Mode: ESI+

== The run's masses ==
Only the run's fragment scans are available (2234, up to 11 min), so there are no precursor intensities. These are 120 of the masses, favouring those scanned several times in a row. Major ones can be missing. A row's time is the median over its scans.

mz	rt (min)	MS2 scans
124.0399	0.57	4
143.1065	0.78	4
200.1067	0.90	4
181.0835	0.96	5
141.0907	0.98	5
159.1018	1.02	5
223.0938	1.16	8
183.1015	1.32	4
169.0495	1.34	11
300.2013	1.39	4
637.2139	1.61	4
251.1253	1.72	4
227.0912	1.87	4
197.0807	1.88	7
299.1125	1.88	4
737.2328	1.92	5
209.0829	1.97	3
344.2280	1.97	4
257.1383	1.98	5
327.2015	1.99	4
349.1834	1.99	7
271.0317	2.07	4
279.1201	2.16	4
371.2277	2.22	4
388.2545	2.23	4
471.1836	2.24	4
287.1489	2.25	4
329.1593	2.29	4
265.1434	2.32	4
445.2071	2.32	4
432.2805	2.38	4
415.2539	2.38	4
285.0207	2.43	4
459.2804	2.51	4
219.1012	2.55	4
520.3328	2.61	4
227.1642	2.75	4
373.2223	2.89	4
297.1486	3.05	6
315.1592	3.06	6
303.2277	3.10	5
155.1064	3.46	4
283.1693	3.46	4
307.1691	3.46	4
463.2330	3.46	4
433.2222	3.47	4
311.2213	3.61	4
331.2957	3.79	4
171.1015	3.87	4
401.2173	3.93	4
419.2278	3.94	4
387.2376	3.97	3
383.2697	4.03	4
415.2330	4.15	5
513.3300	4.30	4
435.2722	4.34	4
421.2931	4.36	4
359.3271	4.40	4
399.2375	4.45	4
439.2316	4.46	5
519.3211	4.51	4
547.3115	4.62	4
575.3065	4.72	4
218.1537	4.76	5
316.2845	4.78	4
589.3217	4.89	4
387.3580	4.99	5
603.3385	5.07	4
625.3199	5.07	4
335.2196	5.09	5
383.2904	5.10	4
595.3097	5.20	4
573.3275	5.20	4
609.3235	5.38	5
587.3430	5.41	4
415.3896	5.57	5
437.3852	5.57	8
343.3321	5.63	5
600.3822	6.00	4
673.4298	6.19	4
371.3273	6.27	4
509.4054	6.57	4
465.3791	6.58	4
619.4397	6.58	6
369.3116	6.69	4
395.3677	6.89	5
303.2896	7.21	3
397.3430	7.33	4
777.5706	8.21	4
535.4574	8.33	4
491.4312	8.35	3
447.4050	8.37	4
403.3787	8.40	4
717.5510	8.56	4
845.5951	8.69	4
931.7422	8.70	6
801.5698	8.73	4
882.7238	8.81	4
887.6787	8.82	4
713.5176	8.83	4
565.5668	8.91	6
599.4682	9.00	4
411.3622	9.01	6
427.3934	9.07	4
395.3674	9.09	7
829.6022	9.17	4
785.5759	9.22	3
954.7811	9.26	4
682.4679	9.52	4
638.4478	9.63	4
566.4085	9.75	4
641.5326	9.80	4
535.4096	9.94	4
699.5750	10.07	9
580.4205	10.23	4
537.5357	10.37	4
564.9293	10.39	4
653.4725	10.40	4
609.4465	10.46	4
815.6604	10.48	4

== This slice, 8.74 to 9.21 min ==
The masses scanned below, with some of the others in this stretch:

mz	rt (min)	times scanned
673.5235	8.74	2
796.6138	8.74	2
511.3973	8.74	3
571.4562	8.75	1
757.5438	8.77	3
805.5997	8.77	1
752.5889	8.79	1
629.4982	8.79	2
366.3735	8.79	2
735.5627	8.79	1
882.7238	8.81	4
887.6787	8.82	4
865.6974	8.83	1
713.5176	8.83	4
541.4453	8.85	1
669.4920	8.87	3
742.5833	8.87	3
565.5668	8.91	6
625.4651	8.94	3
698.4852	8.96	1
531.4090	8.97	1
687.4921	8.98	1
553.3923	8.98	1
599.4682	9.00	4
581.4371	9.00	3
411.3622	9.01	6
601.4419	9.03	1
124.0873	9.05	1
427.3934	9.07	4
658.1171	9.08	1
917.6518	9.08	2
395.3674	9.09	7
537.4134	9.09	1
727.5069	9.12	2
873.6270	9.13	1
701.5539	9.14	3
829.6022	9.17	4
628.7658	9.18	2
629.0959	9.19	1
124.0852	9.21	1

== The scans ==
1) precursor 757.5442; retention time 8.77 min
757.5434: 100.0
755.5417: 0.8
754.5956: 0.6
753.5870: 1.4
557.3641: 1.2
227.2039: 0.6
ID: Tentative composition C40H78NaO11+. Another ion of the same compound would help confirm this.

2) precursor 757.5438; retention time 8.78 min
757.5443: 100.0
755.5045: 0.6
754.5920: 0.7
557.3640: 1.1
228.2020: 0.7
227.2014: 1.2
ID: Tentative composition C40H78NaO11+. Another ion of the same compound would help confirm this.

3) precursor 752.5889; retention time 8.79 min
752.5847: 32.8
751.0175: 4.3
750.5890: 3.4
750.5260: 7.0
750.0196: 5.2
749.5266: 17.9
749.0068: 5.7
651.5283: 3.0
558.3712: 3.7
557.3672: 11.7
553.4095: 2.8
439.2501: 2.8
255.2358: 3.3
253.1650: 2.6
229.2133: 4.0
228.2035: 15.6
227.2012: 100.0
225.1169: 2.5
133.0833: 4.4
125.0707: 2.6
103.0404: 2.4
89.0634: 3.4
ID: Likely CCCCCCCCCCCC(=O)OCCOCCOCCOCCOCCOCCOCCOCCOC(=O)CCCCCCCCCCC or a close isomer (C40H78O11, [M+NH4]+). Estimated probability 0.74. Class: Glycerolipids. A better scan would help confirm this.
Peak formulas, by exact mass:
227.2012 C14H27O2+
752.5847 precursor

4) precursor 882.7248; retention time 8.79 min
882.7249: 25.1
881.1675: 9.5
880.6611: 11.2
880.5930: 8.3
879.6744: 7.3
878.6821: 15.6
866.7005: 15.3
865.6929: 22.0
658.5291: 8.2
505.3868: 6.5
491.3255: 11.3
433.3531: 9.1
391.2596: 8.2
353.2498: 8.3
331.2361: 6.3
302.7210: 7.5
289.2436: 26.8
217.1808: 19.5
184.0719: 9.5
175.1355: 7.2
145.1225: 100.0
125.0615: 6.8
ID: Tentative composition C48H100NO12+. Another ion of the same compound would help confirm this. Estimated probability 0.78.
Peak formulas, by exact mass:
145.1225 C8H17O2+
433.3531 C24H49O6+
865.6929 C48H97O12+
882.7249 precursor

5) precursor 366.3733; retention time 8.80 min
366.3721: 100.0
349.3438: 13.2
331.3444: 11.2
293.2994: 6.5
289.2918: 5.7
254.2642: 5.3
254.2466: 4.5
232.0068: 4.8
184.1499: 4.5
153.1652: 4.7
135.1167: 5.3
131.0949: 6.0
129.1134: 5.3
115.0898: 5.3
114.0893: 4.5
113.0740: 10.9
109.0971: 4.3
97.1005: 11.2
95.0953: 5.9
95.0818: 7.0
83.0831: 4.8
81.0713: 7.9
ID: The ion is C24H48NO+. A better scan would help confirm this.

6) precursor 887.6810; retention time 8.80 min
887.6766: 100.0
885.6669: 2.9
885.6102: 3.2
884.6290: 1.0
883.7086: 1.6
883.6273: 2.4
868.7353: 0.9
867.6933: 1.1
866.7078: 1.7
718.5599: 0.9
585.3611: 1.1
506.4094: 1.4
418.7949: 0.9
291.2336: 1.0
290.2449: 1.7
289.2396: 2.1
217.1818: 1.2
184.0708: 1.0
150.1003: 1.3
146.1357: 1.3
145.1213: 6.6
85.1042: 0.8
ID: Tentative composition C48H96NaO12+. Another ion of the same compound would help confirm this.

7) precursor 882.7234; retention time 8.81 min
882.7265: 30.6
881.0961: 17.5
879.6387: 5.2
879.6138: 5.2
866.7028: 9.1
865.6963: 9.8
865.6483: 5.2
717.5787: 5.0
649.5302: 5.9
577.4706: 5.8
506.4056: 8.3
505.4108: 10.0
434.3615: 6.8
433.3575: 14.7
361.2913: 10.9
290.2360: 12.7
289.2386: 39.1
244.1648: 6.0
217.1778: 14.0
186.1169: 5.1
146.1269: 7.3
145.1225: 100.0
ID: Tentative composition C48H100NO12+. Another ion of the same compound would help confirm this. Estimated probability 0.78.
Peak formulas, by exact mass:
145.1225 C8H17O2+
289.2386 C19H31NO+•
505.4108 C28H57O7+
506.4056 C27H56NO7+
865.6963 C48H97O12+
882.7265 precursor

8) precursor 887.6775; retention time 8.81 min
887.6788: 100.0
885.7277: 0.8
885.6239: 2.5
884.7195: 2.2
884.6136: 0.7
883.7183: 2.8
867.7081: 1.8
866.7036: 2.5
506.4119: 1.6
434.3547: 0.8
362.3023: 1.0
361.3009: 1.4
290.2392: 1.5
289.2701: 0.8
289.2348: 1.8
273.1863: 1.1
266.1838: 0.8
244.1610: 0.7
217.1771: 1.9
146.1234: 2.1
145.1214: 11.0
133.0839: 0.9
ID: Tentative composition C48H96NaO12+. Another ion of the same compound would help confirm this.

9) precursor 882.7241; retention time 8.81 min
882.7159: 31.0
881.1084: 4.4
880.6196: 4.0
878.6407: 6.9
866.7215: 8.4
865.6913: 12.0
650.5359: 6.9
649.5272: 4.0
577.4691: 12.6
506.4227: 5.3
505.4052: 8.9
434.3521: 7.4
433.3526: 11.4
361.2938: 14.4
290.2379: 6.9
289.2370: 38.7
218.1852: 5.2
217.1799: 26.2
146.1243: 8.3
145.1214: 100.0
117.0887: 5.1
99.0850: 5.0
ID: Tentative composition C48H100NO12+. Another ion of the same compound would help confirm this. Estimated probability 0.80.
Peak formulas, by exact mass:
145.1214 C8H17O2+
217.1799 C12H25O3+
289.2370 C16H33O4+
361.2938 C20H41O5+
433.3526 C24H49O6+
577.4691 C32H65O8+
882.7159 precursor

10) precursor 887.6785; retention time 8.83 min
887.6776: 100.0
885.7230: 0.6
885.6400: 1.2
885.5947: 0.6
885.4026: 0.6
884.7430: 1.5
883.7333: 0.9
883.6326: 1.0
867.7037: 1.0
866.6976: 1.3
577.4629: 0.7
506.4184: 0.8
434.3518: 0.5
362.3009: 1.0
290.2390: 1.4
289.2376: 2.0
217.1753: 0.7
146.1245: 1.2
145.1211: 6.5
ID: Tentative composition C48H96NaO12+. Another ion of the same compound would help confirm this.

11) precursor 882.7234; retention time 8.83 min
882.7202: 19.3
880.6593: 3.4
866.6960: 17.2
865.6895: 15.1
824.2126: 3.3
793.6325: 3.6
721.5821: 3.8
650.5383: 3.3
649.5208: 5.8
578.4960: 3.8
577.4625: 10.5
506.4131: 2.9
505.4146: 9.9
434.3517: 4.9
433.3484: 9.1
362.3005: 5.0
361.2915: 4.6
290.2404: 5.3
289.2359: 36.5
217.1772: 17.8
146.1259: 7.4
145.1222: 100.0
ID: Tentative composition C48H100NO12+. Another ion of the same compound would help confirm this. Estimated probability 0.81.
Peak formulas, by exact mass:
145.1222 C8H17O2+
289.2359 C16H33O4+
882.7202 precursor

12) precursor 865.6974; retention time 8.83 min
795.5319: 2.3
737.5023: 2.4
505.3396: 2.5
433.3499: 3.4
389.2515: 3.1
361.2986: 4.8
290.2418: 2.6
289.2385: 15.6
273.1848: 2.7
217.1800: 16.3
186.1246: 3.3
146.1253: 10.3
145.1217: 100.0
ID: Tentative composition C48H97O12+. Estimated probability 0.83.
Peak formulas, by exact mass:
145.1217 C8H17O2+
217.1800 C12H25O3+

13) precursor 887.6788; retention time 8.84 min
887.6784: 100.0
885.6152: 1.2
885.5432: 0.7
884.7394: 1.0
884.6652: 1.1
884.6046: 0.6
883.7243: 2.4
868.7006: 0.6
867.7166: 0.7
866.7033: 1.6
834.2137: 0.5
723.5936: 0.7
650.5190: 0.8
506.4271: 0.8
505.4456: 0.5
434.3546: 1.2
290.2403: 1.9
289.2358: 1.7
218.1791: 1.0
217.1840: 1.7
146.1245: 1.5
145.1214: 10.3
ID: Tentative composition C48H96NaO12+. Another ion of the same compound would help confirm this. Estimated probability 0.81.
Peak formulas, by exact mass:
145.1214 C8H17O2+
289.2358 C16H33O4+
434.3546 C31H46O+•
505.4456 C29H61O6+
887.6784 precursor

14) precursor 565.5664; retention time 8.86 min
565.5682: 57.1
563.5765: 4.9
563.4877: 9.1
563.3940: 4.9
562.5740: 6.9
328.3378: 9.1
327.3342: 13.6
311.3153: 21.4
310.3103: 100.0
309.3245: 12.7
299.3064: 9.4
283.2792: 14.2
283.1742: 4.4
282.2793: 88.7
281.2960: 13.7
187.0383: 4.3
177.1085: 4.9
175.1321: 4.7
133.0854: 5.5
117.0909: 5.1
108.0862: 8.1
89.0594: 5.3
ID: Tentatively N-[2-(hexadecanoylamino)ethyl]octadecanamide, CCCCCCCCCCCCCCCCCC(=O)NCCNC(=O)CCCCCCCCCCCCCCC or a related isomer (C36H72N2O2, [M+H]+). A better scan would help confirm this. Estimated probability 0.69.
Peak formulas, by exact mass:
117.0909 C6H13O2+
281.2960 C18H37N2+
282.2793 C18H36NO+
299.3064 C18H39N2O+
310.3103 C20H40NO+
565.5682 precursor

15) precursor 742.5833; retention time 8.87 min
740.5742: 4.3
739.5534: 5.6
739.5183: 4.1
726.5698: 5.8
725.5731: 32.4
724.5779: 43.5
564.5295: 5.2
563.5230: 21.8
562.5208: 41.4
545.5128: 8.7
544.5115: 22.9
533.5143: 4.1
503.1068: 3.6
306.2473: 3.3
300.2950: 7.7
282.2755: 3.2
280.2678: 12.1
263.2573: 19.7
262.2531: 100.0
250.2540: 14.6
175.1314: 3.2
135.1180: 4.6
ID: Tentative composition C42H80NO9+. A better scan would help confirm this.

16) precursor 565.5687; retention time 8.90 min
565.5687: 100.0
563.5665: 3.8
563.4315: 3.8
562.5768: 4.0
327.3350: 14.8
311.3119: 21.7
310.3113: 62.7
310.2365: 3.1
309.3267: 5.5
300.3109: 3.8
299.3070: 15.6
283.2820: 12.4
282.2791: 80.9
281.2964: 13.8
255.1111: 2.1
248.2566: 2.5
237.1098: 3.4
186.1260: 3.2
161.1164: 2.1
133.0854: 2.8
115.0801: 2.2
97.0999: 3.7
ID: Likely N-[2-(hexadecanoylamino)ethyl]octadecanamide, CCCCCCCCCCCCCCCCCC(=O)NCCNC(=O)CCCCCCCCCCCCCCC or a close isomer (C36H72N2O2, [M+H]+). Estimated probability 0.73. Class: Fatty Acyls. A better scan would help confirm this.
Peak formulas, by exact mass:
282.2791 C18H36NO+
309.3267 C20H41N2+
310.3113 C20H40NO+
565.5687 precursor

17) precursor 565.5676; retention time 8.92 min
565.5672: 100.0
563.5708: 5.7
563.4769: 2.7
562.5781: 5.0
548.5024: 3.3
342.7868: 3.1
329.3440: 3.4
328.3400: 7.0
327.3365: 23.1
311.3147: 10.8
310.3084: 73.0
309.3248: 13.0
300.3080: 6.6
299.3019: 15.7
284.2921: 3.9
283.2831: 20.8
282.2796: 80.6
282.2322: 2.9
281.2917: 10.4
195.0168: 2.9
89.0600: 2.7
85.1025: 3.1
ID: The ion is C36H73N2O2+. A better scan would help confirm this.

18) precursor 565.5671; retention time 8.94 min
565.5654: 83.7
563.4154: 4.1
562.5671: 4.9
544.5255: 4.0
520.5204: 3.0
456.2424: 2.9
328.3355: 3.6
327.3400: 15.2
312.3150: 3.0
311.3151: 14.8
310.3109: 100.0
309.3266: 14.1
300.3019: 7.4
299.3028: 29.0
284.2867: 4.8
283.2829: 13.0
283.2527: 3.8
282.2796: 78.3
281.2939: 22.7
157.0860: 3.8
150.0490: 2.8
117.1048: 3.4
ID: Likely N-[2-(hexadecanoylamino)ethyl]octadecanamide, CCCCCCCCCCCCCCCCCC(=O)NCCNC(=O)CCCCCCCCCCCCCCC or a close isomer (C36H72N2O2, [M+H]+). Estimated probability 0.74. Class: Fatty Acyls. A better scan would help confirm this.
Peak formulas, by exact mass:
281.2939 C18H37N2+
282.2796 C18H36NO+
309.3266 C20H41N2+
310.3109 C20H40NO+
565.5654 precursor

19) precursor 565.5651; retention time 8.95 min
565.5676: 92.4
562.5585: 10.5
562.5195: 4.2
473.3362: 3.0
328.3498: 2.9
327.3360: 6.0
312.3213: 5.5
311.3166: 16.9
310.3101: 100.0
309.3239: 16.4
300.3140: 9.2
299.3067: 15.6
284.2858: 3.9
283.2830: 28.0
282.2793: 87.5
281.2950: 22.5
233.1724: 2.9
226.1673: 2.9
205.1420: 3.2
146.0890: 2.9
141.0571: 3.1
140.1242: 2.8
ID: Likely N-[2-(hexadecanoylamino)ethyl]octadecanamide, CCCCCCCCCCCCCCCCCC(=O)NCCNC(=O)CCCCCCCCCCCCCCC or a close isomer (C36H72N2O2, [M+H]+). Estimated probability 0.71.
Peak formulas, by exact mass:
281.2950 C18H37N2+
282.2793 C18H36NO+
310.3101 C20H40NO+
327.3360 C20H43N2O+
565.5676 precursor

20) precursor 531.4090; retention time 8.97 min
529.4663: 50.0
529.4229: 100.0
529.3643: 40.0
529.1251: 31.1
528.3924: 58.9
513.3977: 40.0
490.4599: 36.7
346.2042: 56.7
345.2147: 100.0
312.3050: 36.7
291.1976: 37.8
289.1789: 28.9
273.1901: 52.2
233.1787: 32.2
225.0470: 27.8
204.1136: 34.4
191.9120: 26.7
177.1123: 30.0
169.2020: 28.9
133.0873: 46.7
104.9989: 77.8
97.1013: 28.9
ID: Neutral losses: H2O to 513.3977. Low-mass fragments fit 97.1013 C7H13+.

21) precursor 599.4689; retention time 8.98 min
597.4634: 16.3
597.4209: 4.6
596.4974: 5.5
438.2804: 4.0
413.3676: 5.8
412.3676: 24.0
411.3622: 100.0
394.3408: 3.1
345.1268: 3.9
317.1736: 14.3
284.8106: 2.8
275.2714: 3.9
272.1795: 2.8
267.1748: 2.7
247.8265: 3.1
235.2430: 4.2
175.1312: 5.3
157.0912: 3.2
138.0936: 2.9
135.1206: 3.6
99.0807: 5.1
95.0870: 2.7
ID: The ion is C38H63O5+. A better scan would help confirm this. Estimated probability 0.91.
Peak formulas, by exact mass:
99.0807 C6H11O+
317.1736 C19H25O4+
411.3622 C29H47O+

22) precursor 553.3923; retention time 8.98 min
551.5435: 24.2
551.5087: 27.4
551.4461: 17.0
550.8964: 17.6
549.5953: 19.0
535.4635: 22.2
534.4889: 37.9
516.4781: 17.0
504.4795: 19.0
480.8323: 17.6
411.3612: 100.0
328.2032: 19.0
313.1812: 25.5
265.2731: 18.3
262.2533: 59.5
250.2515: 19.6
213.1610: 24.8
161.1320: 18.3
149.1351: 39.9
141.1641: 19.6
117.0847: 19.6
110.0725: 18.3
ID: Low-mass fragments fit 161.1320 C12H17+, 141.1641 C10H21+.

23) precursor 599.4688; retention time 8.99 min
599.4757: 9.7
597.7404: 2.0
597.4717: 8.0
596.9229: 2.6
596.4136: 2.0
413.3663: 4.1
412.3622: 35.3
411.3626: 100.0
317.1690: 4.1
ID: The ion is C38H63O5+. A better scan would help confirm this. Estimated probability 0.92.
Peak formulas, by exact mass:
411.3626 C29H47O+

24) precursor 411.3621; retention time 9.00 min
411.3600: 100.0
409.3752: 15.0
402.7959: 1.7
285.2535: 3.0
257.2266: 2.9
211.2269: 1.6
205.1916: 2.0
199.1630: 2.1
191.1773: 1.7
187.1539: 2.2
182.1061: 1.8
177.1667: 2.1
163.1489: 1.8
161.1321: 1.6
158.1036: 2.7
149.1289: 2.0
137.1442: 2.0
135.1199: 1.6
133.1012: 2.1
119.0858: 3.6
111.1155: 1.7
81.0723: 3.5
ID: Tentative composition C29H47O+.

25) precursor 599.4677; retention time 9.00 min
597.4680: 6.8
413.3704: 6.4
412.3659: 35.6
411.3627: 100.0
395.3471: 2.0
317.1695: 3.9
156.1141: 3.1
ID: The ion is C38H63O5+. A better scan would help confirm this. Estimated probability 0.92.
Peak formulas, by exact mass:
411.3627 C29H47O+

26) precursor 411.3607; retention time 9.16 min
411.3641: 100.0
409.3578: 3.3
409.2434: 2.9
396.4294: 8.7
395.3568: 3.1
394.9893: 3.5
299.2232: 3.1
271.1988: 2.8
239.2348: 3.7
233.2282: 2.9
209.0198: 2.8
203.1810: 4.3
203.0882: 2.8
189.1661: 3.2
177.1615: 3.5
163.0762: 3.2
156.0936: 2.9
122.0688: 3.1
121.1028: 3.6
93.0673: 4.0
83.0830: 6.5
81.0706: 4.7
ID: Tentative composition C29H47O+. A better scan would help confirm this.

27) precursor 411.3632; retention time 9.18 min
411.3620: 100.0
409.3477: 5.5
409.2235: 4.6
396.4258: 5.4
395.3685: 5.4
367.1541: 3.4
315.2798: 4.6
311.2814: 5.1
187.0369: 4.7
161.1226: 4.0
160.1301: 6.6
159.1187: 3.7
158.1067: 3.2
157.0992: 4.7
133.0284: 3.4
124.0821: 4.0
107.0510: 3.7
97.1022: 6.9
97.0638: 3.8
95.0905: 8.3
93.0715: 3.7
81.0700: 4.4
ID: Tentative composition C29H47O+. A better scan would help confirm this.

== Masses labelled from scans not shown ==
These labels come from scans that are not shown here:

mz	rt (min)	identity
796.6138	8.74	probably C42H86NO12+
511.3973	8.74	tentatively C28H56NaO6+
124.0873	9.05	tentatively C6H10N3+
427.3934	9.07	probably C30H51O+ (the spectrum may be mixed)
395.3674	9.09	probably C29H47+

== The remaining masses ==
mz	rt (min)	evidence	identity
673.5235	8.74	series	probably a PEG-type polymer or detergent, one of a series with steps of C2H4O
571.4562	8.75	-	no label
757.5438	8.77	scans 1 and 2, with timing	probably [M+Na]+ of the molecule that gives 752.5889 (C40H78O11), usually a lab contaminant
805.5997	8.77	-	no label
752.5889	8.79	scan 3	likely CCCCCCCCCCCC(=O)OCCOCCOCCOCCOCCOCCOCCOCCOC(=O)CCCCCCCCCCC or an isomer, C40H78O11 [M+NH4]+, usually a lab contaminant
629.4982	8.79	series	probably a PEG-type polymer or detergent, one of a series with steps of C2H4O
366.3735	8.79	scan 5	probably C24H48NO+
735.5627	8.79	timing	probably [M+H]+ of the molecule that gives 752.5889 (C40H78O11), usually a lab contaminant
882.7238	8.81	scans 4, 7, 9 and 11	tentatively C48H100NO12+
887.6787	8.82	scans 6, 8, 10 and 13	tentatively C48H96NaO12+
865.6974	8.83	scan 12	tentatively C48H97O12+
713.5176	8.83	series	probably a PEG-type polymer or detergent, one of a series with steps of C2H4O
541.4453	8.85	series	probably a PEG-type polymer or detergent, one of a series with steps of C2H4O
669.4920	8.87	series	probably a PEG-type polymer or detergent, one of a series with steps of C2H4O
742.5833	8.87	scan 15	tentatively C42H80NO9+
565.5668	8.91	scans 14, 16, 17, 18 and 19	likely N-[2-(hexadecanoylamino)ethyl]octadecanamide or an isomer, C36H72N2O2 [M+H]+, usually a lab contaminant
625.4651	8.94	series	probably a PEG-type polymer or detergent, one of a series with steps of C2H4O
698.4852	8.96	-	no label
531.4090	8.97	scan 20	no label
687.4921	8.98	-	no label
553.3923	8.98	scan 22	no label
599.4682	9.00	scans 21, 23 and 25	probably C38H63O5+
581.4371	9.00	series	probably a PEG-type polymer or detergent, one of a series with steps of C2H4O
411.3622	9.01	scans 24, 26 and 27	tentatively C29H47O+
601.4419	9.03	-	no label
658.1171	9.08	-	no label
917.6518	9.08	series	probably a PEG-type polymer or detergent, one of a series with steps of C2H4O
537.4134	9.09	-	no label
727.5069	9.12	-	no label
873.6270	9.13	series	probably a PEG-type polymer or detergent, one of a series with steps of C2H4O
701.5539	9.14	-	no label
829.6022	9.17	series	probably a PEG-type polymer or detergent, one of a series with steps of C2H4O
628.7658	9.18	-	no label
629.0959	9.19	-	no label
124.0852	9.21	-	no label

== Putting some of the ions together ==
- At 8.79 min, 3 masses probably come from one molecule, likely CCCCCCCCCCCC(=O)OCCOCCOCCOCCOCCOCCOCCOCCOC(=O)CCCCCCCCCCC or an isomer (C40H78O11), usually a lab contaminant: 752.5889 [M+NH4]+, 735.5627 [M+H]+ and 757.5438 [M+Na]+.